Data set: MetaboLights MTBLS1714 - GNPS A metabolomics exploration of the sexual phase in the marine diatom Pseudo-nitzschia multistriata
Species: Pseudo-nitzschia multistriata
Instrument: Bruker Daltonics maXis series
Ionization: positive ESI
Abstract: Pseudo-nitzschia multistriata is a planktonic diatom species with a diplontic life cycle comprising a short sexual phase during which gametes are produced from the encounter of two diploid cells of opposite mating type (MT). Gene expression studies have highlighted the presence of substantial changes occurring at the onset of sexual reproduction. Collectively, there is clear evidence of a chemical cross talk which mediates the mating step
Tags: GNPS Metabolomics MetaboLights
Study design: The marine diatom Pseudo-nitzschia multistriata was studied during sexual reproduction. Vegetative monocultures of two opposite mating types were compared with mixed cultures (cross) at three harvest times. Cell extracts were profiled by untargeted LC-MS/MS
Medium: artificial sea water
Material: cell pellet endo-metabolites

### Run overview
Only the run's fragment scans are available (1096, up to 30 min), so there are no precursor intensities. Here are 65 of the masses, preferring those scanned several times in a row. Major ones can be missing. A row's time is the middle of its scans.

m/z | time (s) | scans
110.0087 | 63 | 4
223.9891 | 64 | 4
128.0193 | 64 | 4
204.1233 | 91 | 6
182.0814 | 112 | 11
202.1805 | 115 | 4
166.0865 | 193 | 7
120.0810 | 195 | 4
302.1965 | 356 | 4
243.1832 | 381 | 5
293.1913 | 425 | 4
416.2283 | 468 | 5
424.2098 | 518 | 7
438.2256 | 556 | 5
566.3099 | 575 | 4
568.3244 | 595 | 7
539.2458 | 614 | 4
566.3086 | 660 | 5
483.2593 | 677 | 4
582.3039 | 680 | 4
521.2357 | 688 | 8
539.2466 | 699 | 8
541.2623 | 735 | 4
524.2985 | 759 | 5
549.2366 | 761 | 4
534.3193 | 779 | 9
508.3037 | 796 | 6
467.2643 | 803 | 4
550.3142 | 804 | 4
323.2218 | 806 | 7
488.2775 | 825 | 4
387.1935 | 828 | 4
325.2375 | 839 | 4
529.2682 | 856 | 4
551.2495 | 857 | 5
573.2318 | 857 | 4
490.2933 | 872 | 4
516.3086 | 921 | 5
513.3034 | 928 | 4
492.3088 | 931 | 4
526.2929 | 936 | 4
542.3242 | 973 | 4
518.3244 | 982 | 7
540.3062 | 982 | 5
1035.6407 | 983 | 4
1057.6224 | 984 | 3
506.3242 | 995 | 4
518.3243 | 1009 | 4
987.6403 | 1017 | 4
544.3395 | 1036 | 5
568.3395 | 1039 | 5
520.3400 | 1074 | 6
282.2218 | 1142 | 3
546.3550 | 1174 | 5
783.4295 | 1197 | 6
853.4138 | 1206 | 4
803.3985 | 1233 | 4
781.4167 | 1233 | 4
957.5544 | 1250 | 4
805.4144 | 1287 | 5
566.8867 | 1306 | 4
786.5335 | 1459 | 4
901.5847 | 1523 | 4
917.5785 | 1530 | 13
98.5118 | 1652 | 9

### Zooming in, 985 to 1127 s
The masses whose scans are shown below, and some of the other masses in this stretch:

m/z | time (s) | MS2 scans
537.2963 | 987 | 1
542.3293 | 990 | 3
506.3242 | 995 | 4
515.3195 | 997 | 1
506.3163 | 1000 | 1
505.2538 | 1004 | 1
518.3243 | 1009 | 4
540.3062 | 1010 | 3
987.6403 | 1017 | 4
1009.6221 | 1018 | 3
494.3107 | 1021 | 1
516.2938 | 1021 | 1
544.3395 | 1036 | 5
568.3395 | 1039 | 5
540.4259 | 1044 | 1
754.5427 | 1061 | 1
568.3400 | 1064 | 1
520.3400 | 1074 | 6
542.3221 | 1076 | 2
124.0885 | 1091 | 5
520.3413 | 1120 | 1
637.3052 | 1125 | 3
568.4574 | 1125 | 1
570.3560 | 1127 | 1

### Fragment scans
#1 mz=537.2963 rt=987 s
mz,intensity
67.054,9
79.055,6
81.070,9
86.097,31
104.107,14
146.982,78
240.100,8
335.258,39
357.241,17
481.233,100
Neutral losses: C4H8 to 481.233. Fragments with one fitting formula: 104.107 C5H14NO+, 86.097 C5H12N+, 81.070 C6H9+, 79.055 C6H7+, 67.054 C5H7+. Formula: undetermined. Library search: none.

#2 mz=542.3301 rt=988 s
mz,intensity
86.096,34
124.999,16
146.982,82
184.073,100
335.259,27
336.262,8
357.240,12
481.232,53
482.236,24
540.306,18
Fragments with one fitting formula: 86.096 C5H12N+. Formula: undetermined. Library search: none.

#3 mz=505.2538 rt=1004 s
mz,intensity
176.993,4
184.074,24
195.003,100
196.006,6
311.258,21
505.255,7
Lipid LPG 16:1 (C22H43O9P, [M+Na]+); chains and positions are not fixed.
Fragment ions:
505.255 precursor
311.258 C19H35O3+ (C3H8NaO6P lost)
195.003 C3H9NaO6P+

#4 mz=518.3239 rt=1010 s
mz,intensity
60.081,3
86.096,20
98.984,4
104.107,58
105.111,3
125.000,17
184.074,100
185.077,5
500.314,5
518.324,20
Lipid: LPC 18:3 (C26H48NO7P, [M+H]+).
Fragment ions:
518.324 precursor
500.314 C26H47NO6P+ (H2O lost)
184.074 C5H15NO4P+
125.000 C2H6O4P+
104.107 C5H14NO+
86.096 C5H12N+

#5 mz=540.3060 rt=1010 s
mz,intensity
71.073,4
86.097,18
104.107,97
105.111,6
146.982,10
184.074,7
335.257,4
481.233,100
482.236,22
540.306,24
Appears at about the same time as scan 4, and together they fit one molecule, C26H48NO7P, as [M+H]+ there and [M+Na]+ here. The ion is then C26H48NNaO7P+.
Fragment ions:
540.306 precursor
481.233 C23H39NaO7P+ (C3H9N lost)
335.257 C21H35O3+
146.982 C2H5NaO4P+
104.107 C5H14NO+
86.097 C5H12N+

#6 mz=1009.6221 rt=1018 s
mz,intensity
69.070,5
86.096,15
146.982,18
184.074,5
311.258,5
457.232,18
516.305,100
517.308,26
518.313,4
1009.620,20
Best ion formula, uncertain: C48H96N2NaO14P2+.
Fragment ions:
1009.620 precursor
146.982 C2H5NaO4P+
86.096 C5H12N+
69.070 C5H9+

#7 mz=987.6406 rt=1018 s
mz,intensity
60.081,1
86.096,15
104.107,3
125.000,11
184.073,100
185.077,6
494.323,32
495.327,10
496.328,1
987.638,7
Best ion formula, uncertain: C48H97N2O14P2+. Class: Glycerophospholipids.
Fragment ions:
987.638 precursor
184.073 C5H15NO4P+
125.000 C2H6O4P+
86.096 C5H12N+

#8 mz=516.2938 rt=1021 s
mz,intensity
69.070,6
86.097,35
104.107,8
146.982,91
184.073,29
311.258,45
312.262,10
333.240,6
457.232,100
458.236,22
Fragments with one fitting formula: 104.107 C5H14NO+, 86.097 C5H12N+, 69.070 C5H9+. Formula: undetermined. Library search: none.

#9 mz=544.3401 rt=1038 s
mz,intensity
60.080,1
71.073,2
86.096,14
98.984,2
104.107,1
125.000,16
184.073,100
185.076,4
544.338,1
A weak lead: LPC 20:4, C28H50NO7P, [M+H]+.
Fragment ions:
544.338 precursor
184.073 C5H15NO4P+
125.000 C2H6O4P+
86.096 C5H12N+

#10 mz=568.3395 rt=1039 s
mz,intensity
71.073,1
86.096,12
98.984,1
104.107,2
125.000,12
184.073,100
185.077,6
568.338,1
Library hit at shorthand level: LPC 22:6 | C30H50NO7P | [M+H]+. (lysophosphatidylcholine).
Fragment ions:
568.338 precursor
184.073 C5H15NO4P+
125.000 C2H6O4P+
104.107 C5H14NO+
98.984 H4O4P+
86.096 C5H12N+

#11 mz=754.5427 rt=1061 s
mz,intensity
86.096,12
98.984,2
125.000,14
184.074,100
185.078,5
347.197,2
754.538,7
A weak lead: PC 34:4, C42H76NO8P, [M+H]+.
Fragment ions:
754.538 precursor
184.074 C5H15NO4P+
125.000 C2H6O4P+
86.096 C5H12N+

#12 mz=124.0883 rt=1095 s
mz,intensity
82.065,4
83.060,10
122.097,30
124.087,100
Best ion formula, uncertain: C6H10N3+.

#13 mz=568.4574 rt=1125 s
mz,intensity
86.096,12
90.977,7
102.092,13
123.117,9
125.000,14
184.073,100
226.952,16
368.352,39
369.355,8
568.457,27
Fragments with one fitting formula: 123.117 C9H15+, 102.092 C5H12NO+, 86.096 C5H12N+. Formula: undetermined. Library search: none.

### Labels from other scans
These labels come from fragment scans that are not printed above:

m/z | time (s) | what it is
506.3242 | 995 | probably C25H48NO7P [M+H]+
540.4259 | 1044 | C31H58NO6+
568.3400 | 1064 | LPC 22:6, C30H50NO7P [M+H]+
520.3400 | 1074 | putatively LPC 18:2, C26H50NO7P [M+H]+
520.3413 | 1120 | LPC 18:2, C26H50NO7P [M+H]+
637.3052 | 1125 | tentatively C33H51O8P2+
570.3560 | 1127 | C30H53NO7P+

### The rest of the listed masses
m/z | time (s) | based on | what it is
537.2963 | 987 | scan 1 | unassigned
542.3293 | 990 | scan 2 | unassigned
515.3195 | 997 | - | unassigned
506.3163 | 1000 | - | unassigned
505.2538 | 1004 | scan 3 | LPG 16:1, C22H43O9P [M+Na]+
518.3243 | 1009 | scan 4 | LPC 18:3, C26H48NO7P [M+H]+
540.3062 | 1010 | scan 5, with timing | probably [M+Na]+ of the molecule that gives 518.3243 (LPC 18:3)
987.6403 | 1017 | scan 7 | tentatively C48H97N2O14P2+
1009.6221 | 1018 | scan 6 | tentatively C48H96N2NaO14P2+
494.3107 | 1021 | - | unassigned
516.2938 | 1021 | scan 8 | unassigned
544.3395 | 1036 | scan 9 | tentatively LPC 20:4, C28H50NO7P [M+H]+
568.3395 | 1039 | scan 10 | putatively LPC 22:6, C30H50NO7P [M+H]+
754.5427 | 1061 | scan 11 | tentatively PC 34:4, C42H76NO8P [M+H]+
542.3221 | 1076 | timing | probably [M+Na]+ of the molecule that gives 520.3400 (putatively LPC 18:2)
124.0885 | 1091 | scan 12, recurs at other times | tentatively C6H10N3+ (perhaps background, or a peak's tail)
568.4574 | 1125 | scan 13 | unassigned

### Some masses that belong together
- At 1009 s, 2 masses probably come from one molecule, LPC 18:3 (C26H48NO7P): 518.3243 [M+H]+ and 540.3062 [M+Na]+.
- At 1074 s, 2 masses probably come from one molecule, putatively LPC 18:2 (C26H50NO7P): 520.3400 [M+H]+ and 542.3221 [M+Na]+.